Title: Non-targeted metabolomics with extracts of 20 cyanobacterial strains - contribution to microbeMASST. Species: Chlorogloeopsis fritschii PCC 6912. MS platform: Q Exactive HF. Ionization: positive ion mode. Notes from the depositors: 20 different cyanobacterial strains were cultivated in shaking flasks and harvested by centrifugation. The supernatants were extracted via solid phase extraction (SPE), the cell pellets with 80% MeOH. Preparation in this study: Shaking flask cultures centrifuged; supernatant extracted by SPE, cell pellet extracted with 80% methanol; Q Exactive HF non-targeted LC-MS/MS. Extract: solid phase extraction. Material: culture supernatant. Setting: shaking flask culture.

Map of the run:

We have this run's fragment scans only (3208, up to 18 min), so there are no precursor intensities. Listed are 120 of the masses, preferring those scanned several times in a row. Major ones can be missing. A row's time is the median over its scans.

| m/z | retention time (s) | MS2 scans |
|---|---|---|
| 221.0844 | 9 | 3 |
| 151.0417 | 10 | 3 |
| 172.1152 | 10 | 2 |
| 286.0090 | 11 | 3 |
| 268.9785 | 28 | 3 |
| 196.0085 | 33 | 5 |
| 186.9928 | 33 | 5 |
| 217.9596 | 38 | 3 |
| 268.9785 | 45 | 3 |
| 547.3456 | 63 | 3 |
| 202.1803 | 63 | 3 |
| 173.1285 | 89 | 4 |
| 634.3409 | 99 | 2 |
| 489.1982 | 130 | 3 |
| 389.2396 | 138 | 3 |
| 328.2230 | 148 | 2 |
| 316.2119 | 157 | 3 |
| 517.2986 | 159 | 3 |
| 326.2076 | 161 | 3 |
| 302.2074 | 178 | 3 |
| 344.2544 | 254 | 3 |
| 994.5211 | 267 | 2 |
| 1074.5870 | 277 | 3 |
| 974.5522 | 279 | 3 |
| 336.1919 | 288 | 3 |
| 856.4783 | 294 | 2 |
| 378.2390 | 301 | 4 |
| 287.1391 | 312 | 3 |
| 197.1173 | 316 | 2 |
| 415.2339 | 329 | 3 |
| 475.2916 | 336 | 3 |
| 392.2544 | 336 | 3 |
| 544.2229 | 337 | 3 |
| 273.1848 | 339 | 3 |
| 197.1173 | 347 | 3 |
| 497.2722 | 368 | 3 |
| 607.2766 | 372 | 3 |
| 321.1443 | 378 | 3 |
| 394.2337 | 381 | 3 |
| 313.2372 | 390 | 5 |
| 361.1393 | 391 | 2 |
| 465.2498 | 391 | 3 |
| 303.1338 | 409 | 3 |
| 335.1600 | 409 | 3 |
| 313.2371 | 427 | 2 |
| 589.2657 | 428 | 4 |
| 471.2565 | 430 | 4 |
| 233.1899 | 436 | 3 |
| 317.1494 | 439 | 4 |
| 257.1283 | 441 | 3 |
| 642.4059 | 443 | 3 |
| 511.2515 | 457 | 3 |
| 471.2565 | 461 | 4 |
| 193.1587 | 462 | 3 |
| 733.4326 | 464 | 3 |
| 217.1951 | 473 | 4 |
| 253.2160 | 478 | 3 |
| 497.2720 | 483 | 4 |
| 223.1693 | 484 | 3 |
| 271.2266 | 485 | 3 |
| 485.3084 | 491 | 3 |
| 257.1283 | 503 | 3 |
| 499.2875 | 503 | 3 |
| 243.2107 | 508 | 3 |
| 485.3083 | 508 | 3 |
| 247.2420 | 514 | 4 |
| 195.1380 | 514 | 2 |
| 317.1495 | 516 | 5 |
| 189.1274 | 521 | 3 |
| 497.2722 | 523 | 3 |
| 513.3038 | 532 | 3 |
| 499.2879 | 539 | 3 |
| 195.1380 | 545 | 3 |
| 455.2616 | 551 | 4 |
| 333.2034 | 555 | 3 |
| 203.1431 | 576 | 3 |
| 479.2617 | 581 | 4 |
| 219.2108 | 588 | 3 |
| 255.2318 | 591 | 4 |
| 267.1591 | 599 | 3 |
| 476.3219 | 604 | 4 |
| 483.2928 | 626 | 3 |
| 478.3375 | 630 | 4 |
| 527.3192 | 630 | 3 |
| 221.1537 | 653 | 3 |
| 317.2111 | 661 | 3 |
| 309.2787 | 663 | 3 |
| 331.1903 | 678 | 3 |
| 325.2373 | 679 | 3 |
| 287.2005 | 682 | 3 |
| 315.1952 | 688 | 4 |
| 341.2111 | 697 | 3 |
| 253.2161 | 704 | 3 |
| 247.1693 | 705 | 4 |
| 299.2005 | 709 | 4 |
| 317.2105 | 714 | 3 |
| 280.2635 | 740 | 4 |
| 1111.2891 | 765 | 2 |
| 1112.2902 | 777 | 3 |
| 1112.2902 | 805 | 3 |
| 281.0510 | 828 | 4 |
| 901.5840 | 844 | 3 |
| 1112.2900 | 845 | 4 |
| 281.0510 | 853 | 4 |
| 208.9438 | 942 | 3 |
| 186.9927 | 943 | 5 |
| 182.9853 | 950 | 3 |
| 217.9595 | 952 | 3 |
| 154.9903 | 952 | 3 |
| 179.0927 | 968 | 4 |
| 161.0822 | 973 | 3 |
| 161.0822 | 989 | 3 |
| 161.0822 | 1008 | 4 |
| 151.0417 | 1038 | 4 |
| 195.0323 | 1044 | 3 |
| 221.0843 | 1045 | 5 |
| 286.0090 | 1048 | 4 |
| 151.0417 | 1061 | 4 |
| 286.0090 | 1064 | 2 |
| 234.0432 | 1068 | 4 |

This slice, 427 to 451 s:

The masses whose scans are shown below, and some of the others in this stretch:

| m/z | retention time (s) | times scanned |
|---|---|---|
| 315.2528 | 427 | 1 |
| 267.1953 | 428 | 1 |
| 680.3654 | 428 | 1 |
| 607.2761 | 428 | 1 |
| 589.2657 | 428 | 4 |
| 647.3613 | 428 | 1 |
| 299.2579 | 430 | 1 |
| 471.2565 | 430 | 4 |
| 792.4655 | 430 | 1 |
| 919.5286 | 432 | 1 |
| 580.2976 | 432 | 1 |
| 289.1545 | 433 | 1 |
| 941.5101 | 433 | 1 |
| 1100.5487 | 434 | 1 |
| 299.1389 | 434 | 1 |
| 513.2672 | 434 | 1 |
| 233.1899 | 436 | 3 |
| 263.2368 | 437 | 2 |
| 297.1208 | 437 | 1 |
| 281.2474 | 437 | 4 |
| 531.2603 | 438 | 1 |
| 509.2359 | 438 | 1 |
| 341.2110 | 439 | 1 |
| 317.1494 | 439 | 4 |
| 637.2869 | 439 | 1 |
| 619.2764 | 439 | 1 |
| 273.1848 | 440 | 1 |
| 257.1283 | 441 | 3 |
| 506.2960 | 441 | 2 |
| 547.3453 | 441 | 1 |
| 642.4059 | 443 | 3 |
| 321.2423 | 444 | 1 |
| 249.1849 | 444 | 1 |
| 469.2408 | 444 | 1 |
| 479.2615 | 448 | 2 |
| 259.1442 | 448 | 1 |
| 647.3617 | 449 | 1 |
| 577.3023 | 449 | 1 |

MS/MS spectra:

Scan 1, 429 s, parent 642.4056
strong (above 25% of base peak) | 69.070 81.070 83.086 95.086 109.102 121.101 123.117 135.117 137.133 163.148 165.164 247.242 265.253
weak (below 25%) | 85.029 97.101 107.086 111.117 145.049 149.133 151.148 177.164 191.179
C30H60NO13+; most likely C30H56O13 as [M+NH4]+. No structure assigned. Another ion of the same compound would help confirm this.
Annotated peaks: m/z 69.070 C5H9+; m/z 81.070 C6H9+; m/z 83.086 C6H11+; m/z 85.029 C4H5O2+; m/z 95.086 C7H11+; m/z 97.101 C7H13+; m/z 107.086 C8H11+; m/z 109.102 C8H13+; m/z 111.117 C8H15+; m/z 121.101 C9H13+; m/z 123.117 C9H15+; m/z 135.117 C10H15+; m/z 137.133 C10H17+; m/z 145.049 C6H9O4+; m/z 149.133 C11H17+; m/z 151.148 C11H19+; m/z 163.148 C12H19+; m/z 165.164 C12H21+; m/z 177.164 C13H21+; m/z 191.179 C14H23+; m/z 247.242 C18H31+; m/z 265.253 C18H33O+

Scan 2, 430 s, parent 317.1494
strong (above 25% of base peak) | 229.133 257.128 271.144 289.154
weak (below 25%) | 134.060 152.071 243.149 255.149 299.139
C17H21N2O4+; most likely C17H20N2O4 as [M+H]+. No structure assigned. Class: Tetrapyrroles and derivatives.
Possible structures for C17H20N2O4 [M+H]+ (probability): CCC1=C(C)C(=O)NC1=Cc1[nH]c(C=O)c(CCC(=O)O)c1C (in silico), p=0.11; CCC1=C(C)C(=Cc2[nH]c(C=O)c(CCC(=O)O)c2C)NC1=O (in silico), p=0.05; something else, p=0.84
Annotated peaks: m/z 134.060 C8H8NO+; m/z 152.071 C8H10NO2+; m/z 229.133 C14H17N2O+ loss of C3H4O3; m/z 243.149 C15H19N2O+ loss of C2H2O3; m/z 257.128 C15H17N2O2+ loss of C2H4O2

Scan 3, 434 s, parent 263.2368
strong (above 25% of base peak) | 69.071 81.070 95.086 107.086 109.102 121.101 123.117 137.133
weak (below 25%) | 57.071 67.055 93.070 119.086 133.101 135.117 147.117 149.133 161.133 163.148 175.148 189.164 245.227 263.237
Composition C18H31O+; not identified further. Class: Prenol lipids.
Possible structures for C18H30O [M+H]+ (probability): 6-methyl-8-(2,6,6-trimethylcyclohexen-1-yl)oct-5-en-2-one, CC(=O)CCC=C(C)CCC1=C(C)CCCC1(C)C, p=0.38; 5-ethyl-9,13-dimethyltetradeca-3,8,12-trien-2-one, CCC(C=CC(C)=O)CCC=C(C)CCC=C(C)C, p=0.08; something else, p=0.54
Annotated peaks: m/z 57.071 C4H9+; m/z 67.055 C5H7+; m/z 69.071 C5H9+; m/z 81.070 C6H9+; m/z 93.070 C7H9+; m/z 95.086 C7H11+; m/z 107.086 C8H11+; m/z 109.102 C8H13+; m/z 119.086 C9H11+; m/z 121.101 C9H13+; m/z 123.117 C9H15+; m/z 133.101 C10H13+; m/z 135.117 C10H15+; m/z 137.133 C10H17+; m/z 147.117 C11H15+; m/z 149.133 C11H17+; m/z 161.133 C12H17+; m/z 163.148 C12H19+; m/z 175.148 C13H19+ loss of C5H12O; m/z 189.164 C14H21+ loss of C4H10O; m/z 245.227 C18H29+ loss of H2O; m/z 263.237 C18H31O+ (precursor)

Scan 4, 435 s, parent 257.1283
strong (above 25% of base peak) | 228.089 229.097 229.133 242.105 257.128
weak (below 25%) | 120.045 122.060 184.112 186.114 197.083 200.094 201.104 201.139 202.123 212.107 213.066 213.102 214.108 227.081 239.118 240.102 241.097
Composition C15H17N2O2+; not identified further. Possibly formed in the source.
Annotated peaks: m/z 120.045 C7H6NO+; m/z 122.060 C7H8NO+; m/z 184.112 C13H14N+ loss of C2H3NO2; m/z 197.083 C13H11NO+•; m/z 201.139 C13H17N2+ loss of C2O2; m/z 202.123 C13H16NO+ loss of C2HNO; m/z 212.107 C14H14NO+ loss of CH3NO; m/z 213.066 C12H9N2O2+ loss of C3H8; m/z 227.081 C13H11N2O2+ loss of C2H6; m/z 229.097 C13H13N2O2+ loss of C2H4; m/z 229.133 C14H17N2O+ loss of CO; m/z 239.118 C15H15N2O+ loss of H2O; m/z 240.102 C15H14NO2+ loss of NH3; m/z 241.097 C14H13N2O2+ loss of CH4; m/z 242.105 C14H14N2O2+•; m/z 257.128 C15H17N2O2+ (precursor)

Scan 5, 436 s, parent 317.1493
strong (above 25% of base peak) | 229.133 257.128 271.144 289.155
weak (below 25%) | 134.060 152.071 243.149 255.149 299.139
C17H21N2O4+; most likely C17H20N2O4 as [M+H]+. No structure assigned. Class: Tetrapyrroles and derivatives.
Possible structures for C17H20N2O4 [M+H]+ (probability): CCC1=C(C)C(=O)NC1=Cc1[nH]c(C=O)c(CCC(=O)O)c1C (in silico), p=0.11; CCC1=C(C)C(=Cc2[nH]c(C=O)c(CCC(=O)O)c2C)NC1=O (in silico), p=0.05; something else, p=0.84
Annotated peaks: m/z 134.060 C8H8NO+; m/z 152.071 C8H10NO2+; m/z 229.133 C14H17N2O+ loss of C3H4O3; m/z 243.149 C15H19N2O+ loss of C2H2O3; m/z 255.149 C16H19N2O+ loss of CH2O3; m/z 257.128 C15H17N2O2+ loss of C2H4O2; m/z 271.144 C16H19N2O2+ loss of CH2O2; m/z 289.155 C16H21N2O3+ loss of CO

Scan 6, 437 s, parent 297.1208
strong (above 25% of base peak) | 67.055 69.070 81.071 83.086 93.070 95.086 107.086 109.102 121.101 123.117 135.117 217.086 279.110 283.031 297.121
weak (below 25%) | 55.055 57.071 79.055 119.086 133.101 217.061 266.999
Precursor loses H2O to 279.110. Low-mass fragments fit 135.117 C10H15+, 133.101 C10H13+, 123.117 C9H15+, 121.101 C9H13+, 119.086 C9H11+, 109.102 C8H13+, 107.086 C8H11+, 95.086 C7H11+, 93.070 C7H9+, 83.086 C6H11+, 81.071 C6H9+, 79.055 C6H7+, 69.070 C5H9+, 57.071 C4H9+. Tentative formulas, best first: C15H18N2NaO3+, score 0.14.

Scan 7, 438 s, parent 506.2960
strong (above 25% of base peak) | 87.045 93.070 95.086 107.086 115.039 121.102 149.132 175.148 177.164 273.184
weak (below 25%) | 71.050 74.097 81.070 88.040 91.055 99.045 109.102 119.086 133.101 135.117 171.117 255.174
Best ion formula, uncertain: C24H44NO10+. Another ion of the same compound would help confirm this.
Annotated peaks: m/z 71.050 C4H7O+; m/z 74.097 C4H12N+; m/z 81.070 C6H9+; m/z 87.045 C4H7O2+; m/z 88.040 C3H6NO2+; m/z 91.055 C7H7+; m/z 93.070 C7H9+; m/z 95.086 C7H11+; m/z 99.045 C5H7O2+; m/z 107.086 C8H11+; m/z 109.102 C8H13+; m/z 115.039 C5H7O3+; m/z 119.086 C9H11+; m/z 121.102 C9H13+; m/z 133.101 C10H13+; m/z 135.117 C10H15+; m/z 149.132 C11H17+; m/z 171.117 C13H15+; m/z 175.148 C13H19+; m/z 177.164 C13H21+

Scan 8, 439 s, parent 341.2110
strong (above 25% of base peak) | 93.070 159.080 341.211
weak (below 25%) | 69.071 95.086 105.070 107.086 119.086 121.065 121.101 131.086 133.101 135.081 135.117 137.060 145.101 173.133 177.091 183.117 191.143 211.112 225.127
Composition C22H29O3+; not identified further.
Annotated peaks: m/z 69.071 C5H9+; m/z 93.070 C7H9+; m/z 95.086 C7H11+; m/z 105.070 C8H9+; m/z 107.086 C8H11+; m/z 119.086 C9H11+; m/z 121.065 C8H9O+; m/z 121.101 C9H13+; m/z 131.086 C10H11+; m/z 133.101 C10H13+; m/z 135.081 C9H11O+; m/z 135.117 C10H15+; m/z 137.060 C8H9O2+; m/z 145.101 C11H13+; m/z 159.080 C11H11O+; m/z 173.133 C13H17+; m/z 177.091 C11H13O2+; m/z 183.117 C14H15+; m/z 191.143 C13H19O+; m/z 211.112 C15H15O+; m/z 341.211 C22H29O3+ (precursor)

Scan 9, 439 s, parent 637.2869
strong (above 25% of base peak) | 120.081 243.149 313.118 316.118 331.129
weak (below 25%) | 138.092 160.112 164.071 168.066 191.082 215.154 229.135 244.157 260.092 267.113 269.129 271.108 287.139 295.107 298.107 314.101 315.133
Low-mass fragments fit 168.066 C8H10NO3+, 160.112 C11H14N+, 138.092 C8H12NO+, 120.081 C8H10N+. Often a marker: 120.081 (phenylalanine immonium); isomers are possible.

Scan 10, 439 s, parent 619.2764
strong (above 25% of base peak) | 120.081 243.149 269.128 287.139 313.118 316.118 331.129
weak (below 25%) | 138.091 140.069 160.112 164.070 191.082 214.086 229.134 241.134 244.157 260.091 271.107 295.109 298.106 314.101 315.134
Low-mass fragments fit 160.112 C11H14N+, 138.091 C8H12NO+, 120.081 C8H10N+. Often a marker: 120.081 (phenylalanine immonium); isomers are possible.

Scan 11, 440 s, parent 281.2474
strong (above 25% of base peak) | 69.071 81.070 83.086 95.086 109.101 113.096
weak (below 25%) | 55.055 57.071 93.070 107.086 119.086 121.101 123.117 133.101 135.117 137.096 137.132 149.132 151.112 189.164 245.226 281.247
Composition C18H33O2+; not identified further. Class: Fatty Acyls.
Annotated peaks: m/z 55.055 C4H7+; m/z 57.071 C4H9+; m/z 69.071 C5H9+; m/z 81.070 C6H9+; m/z 83.086 C6H11+; m/z 93.070 C7H9+; m/z 95.086 C7H11+; m/z 107.086 C8H11+; m/z 109.101 C8H13+; m/z 113.096 C7H13O+; m/z 119.086 C9H11+; m/z 121.101 C9H13+; m/z 123.117 C9H15+; m/z 133.101 C10H13+; m/z 135.117 C10H15+; m/z 137.096 C9H13O+; m/z 137.132 C10H17+; m/z 149.132 C11H17+; m/z 151.112 C10H15O+; m/z 245.226 C18H29+ loss of 2 H2O; m/z 281.247 C18H33O2+ (precursor)

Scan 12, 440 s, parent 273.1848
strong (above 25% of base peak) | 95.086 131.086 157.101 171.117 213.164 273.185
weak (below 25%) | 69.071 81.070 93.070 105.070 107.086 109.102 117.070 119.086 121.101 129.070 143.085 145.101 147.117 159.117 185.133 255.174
Composition C18H25O2+; not identified further.
Annotated peaks: m/z 69.071 C5H9+; m/z 81.070 C6H9+; m/z 93.070 C7H9+; m/z 95.086 C7H11+; m/z 105.070 C8H9+; m/z 107.086 C8H11+; m/z 109.102 C8H13+; m/z 117.070 C9H9+; m/z 119.086 C9H11+; m/z 121.101 C9H13+; m/z 129.070 C10H9+; m/z 131.086 C10H11+; m/z 143.085 C11H11+; m/z 145.101 C11H13+; m/z 147.117 C11H15+; m/z 157.101 C12H13+; m/z 159.117 C12H15+; m/z 171.117 C13H15+; m/z 185.133 C14H17+ loss of C4H8O2; m/z 213.164 C16H21+ loss of C2H4O2; m/z 255.174 C18H23O+ loss of H2O; m/z 273.185 C18H25O2+ (precursor)

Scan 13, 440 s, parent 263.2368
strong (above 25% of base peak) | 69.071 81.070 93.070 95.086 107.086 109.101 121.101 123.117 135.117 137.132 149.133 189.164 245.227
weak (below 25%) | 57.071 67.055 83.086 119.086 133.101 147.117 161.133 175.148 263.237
Composition C18H31O+; not identified further. Class: Fatty Acyls.
Annotated peaks: m/z 57.071 C4H9+; m/z 67.055 C5H7+; m/z 69.071 C5H9+; m/z 81.070 C6H9+; m/z 83.086 C6H11+; m/z 93.070 C7H9+; m/z 95.086 C7H11+; m/z 107.086 C8H11+; m/z 109.101 C8H13+; m/z 119.086 C9H11+; m/z 121.101 C9H13+; m/z 123.117 C9H15+; m/z 133.101 C10H13+; m/z 135.117 C10H15+; m/z 137.132 C10H17+; m/z 147.117 C11H15+; m/z 149.133 C11H17+; m/z 161.133 C12H17+; m/z 175.148 C13H19+ loss of C5H12O; m/z 189.164 C14H21+ loss of C4H10O; m/z 245.227 C18H29+ loss of H2O; m/z 263.237 C18H31O+ (precursor)

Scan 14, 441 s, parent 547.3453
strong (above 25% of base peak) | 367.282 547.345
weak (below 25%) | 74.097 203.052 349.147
Precursor loses C6H12O6 to 367.282. Low-mass fragments fit 74.097 C4H12N+.

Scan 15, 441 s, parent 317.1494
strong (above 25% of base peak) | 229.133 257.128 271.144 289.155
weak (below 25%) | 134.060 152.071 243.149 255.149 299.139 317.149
C17H21N2O4+; most likely C17H20N2O4 as [M+H]+. No structure assigned. Class: Tetrapyrroles and derivatives.
Possible structures for C17H20N2O4 [M+H]+ (probability): CCC1=C(C)C(=O)NC1=Cc1[nH]c(C=O)c(CCC(=O)O)c1C (in silico), p=0.11; CCC1=C(C)C(=Cc2[nH]c(C=O)c(CCC(=O)O)c2C)NC1=O (in silico), p=0.05; something else, p=0.84
Annotated peaks: m/z 134.060 C8H8NO+; m/z 152.071 C8H10NO2+; m/z 229.133 C14H17N2O+ loss of C3H4O3; m/z 257.128 C15H17N2O2+ loss of C2H4O2; m/z 271.144 C16H19N2O2+ loss of CH2O2; m/z 289.155 C16H21N2O3+ loss of CO; m/z 317.149 C17H21N2O4+ (precursor)

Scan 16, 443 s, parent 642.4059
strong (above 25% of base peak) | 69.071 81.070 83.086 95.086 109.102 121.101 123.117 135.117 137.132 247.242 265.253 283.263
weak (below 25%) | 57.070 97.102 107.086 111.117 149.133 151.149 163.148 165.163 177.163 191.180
Tentative formulas, best first: C30H60NO13+, score 0.69. Under C30H60NO13+: peaks explained: 283.263 C18H35O2+, 265.253 C18H33O+, 247.242 C18H31+, 191.180 C14H23+, 177.163 C13H21+, 165.163 C12H21+, 163.148 C12H19+, 151.149 C11H19+, 149.133 C11H17+, 137.132 C10H17+, 135.117 C10H15+, 123.117 C9H15+, 121.101 C9H13+, 111.117 C8H15+, 109.102 C8H13+, 107.086 C8H11+, 97.102 C7H13+, 95.086 C7H11+, 83.086 C6H11+, 81.070 C6H9+, 69.071 C5H9+, 57.070 C4H9+.

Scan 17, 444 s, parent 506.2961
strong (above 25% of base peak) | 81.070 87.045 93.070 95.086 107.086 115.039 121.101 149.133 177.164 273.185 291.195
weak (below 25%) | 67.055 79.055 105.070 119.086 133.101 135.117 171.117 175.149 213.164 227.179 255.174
Best ion formula, uncertain: C24H44NO10+. This spectrum alone may not be enough to confirm it.
Annotated peaks: m/z 67.055 C5H7+; m/z 79.055 C6H7+; m/z 81.070 C6H9+; m/z 87.045 C4H7O2+; m/z 93.070 C7H9+; m/z 95.086 C7H11+; m/z 105.070 C8H9+; m/z 107.086 C8H11+; m/z 115.039 C5H7O3+; m/z 119.086 C9H11+; m/z 121.101 C9H13+; m/z 133.101 C10H13+; m/z 135.117 C10H15+; m/z 149.133 C11H17+; m/z 171.117 C13H15+; m/z 175.149 C13H19+; m/z 177.164 C13H21+; m/z 213.164 C16H21+; m/z 255.174 C18H23O+

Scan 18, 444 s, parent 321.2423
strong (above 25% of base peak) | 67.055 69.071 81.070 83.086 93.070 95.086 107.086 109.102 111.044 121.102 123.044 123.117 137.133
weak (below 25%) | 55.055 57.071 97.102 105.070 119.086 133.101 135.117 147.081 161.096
C20H33O3+; most likely C20H32O3 as [M+H]+. No structure assigned.
Annotated peaks: m/z 55.055 C4H7+; m/z 57.071 C4H9+; m/z 67.055 C5H7+; m/z 69.071 C5H9+; m/z 81.070 C6H9+; m/z 83.086 C6H11+; m/z 93.070 C7H9+; m/z 95.086 C7H11+; m/z 97.102 C7H13+; m/z 105.070 C8H9+; m/z 107.086 C8H11+; m/z 109.102 C8H13+; m/z 111.044 C6H7O2+; m/z 119.086 C9H11+; m/z 121.102 C9H13+; m/z 123.044 C7H7O2+; m/z 123.117 C9H15+; m/z 133.101 C10H13+; m/z 135.117 C10H15+; m/z 137.133 C10H17+; m/z 147.081 C10H11O+; m/z 161.096 C11H13O+

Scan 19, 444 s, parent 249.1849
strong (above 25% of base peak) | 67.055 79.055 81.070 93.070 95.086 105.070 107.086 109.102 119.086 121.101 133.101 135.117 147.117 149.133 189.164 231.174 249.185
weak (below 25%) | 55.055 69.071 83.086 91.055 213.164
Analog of 1-methyl-4-(6-methylhept-5-en-2-yl)-2,3-dioxabicyclo[2.2.2]oct-5-ene (CC(C)=CCCC(C)C12C=CC(C)(CC1)OO2); mass difference +12.0000, +C. So [M+H]+ of C16H24O2. Treat the relationship as a lead only.
Annotated peaks: m/z 55.055 C4H7+; m/z 67.055 C5H7+; m/z 69.071 C5H9+; m/z 79.055 C6H7+; m/z 81.070 C6H9+; m/z 83.086 C6H11+; m/z 91.055 C7H7+; m/z 93.070 C7H9+; m/z 95.086 C7H11+; m/z 105.070 C8H9+; m/z 107.086 C8H11+; m/z 109.102 C8H13+; m/z 119.086 C9H11+; m/z 121.101 C9H13+; m/z 133.101 C10H13+; m/z 135.117 C10H15+; m/z 147.117 C11H15+; m/z 149.133 C11H17+; m/z 189.164 C14H21+ loss of C2H4O2; m/z 213.164 C16H21+ loss of 2 H2O; m/z 231.174 C16H23O+ loss of H2O; m/z 249.185 C16H25O2+ (precursor)

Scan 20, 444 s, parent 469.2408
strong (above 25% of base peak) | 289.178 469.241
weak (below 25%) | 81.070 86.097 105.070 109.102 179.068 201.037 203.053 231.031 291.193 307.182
Precursor loses C6H12O6 to 289.178. Low-mass fragments fit 109.102 C8H13+, 105.070 C8H9+, 86.097 C5H12N+. Often a marker: 86.097 (leucine or isoleucine immonium); isomers are possible.

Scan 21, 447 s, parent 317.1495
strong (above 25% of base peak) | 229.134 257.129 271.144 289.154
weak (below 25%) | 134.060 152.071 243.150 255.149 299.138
C17H21N2O4+; most likely C17H20N2O4 as [M+H]+. No structure assigned. Class: Tetrapyrroles and derivatives.
Possible structures for C17H20N2O4 [M+H]+ (probability): CCC1=C(C)C(=O)NC1=Cc1[nH]c(C=O)c(CCC(=O)O)c1C (in silico), p=0.11; CCC1=C(C)C(=Cc2[nH]c(C=O)c(CCC(=O)O)c2C)NC1=O (in silico), p=0.05; something else, p=0.84
Annotated peaks: m/z 134.060 C8H8NO+; m/z 152.071 C8H10NO2+; m/z 229.134 C14H17N2O+ loss of C3H4O3; m/z 243.150 C15H19N2O+ loss of C2H2O3; m/z 255.149 C16H19N2O+ loss of CH2O3; m/z 257.129 C15H17N2O2+ loss of C2H4O2; m/z 271.144 C16H19N2O2+ loss of CH2O2

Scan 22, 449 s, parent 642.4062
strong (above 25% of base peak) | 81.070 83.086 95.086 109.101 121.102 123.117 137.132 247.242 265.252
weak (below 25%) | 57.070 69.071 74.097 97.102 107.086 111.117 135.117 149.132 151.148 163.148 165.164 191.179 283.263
C30H60NO13+; most likely C30H56O13 as [M+NH4]+. No structure assigned. Another ion of the same compound would help confirm this.
Annotated peaks: m/z 57.070 C4H9+; m/z 69.071 C5H9+; m/z 81.070 C6H9+; m/z 83.086 C6H11+; m/z 95.086 C7H11+; m/z 97.102 C7H13+; m/z 107.086 C8H11+; m/z 109.101 C8H13+; m/z 111.117 C8H15+; m/z 121.102 C9H13+; m/z 123.117 C9H15+; m/z 135.117 C10H15+; m/z 137.132 C10H17+; m/z 149.132 C11H17+; m/z 151.148 C11H19+; m/z 163.148 C12H19+; m/z 165.164 C12H21+; m/z 191.179 C14H23+; m/z 247.242 C18H31+; m/z 265.252 C18H33O+

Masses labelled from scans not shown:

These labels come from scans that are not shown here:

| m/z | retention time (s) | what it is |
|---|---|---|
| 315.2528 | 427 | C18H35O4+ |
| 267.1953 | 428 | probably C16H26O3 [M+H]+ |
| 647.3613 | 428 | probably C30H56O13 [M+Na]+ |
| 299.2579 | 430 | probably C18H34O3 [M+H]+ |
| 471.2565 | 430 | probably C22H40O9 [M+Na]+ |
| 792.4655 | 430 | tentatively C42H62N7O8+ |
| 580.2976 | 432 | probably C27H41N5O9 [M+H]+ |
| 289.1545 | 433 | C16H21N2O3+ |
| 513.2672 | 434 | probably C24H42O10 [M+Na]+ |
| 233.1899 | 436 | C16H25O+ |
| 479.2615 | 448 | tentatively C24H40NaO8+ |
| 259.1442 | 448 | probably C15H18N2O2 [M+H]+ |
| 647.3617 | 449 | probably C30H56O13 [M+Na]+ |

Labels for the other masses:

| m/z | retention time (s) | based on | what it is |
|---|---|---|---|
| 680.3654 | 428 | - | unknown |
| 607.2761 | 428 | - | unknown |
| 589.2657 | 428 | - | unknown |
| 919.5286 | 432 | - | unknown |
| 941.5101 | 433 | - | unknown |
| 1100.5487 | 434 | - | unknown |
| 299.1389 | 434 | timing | probably [M+H-H2O]+ of the molecule that gives 317.1494 (C17H20N2O4) |
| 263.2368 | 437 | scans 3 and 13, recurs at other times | C18H31O+ (perhaps background, or a peak's tail) |
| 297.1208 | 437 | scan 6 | unknown |
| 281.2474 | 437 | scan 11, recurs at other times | C18H33O2+ (perhaps background, or a peak's tail) |
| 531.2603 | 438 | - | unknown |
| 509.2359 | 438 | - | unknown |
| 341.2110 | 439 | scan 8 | C22H29O3+ |
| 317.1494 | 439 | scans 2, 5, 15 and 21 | probably C17H20N2O4 [M+H]+ |
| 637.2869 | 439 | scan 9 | unknown |
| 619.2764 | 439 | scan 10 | unknown |
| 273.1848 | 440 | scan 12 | C18H25O2+ |
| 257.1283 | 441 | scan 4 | C15H17N2O2+ |
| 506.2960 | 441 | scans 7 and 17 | tentatively C24H44NO10+ |
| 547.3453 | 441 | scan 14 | unknown |
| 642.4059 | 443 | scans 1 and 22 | probably C30H56O13 [M+NH4]+ |
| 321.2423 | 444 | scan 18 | probably C20H32O3 [M+H]+ |
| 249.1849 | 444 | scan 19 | probably C16H24O2 [M+H]+ |
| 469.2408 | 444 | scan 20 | unknown |
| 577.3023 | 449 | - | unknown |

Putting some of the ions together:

- At 439 s, 2 masses probably come from one molecule, C17H20N2O4: 317.1494 [M+H]+ and 299.1389 [M+H-H2O]+.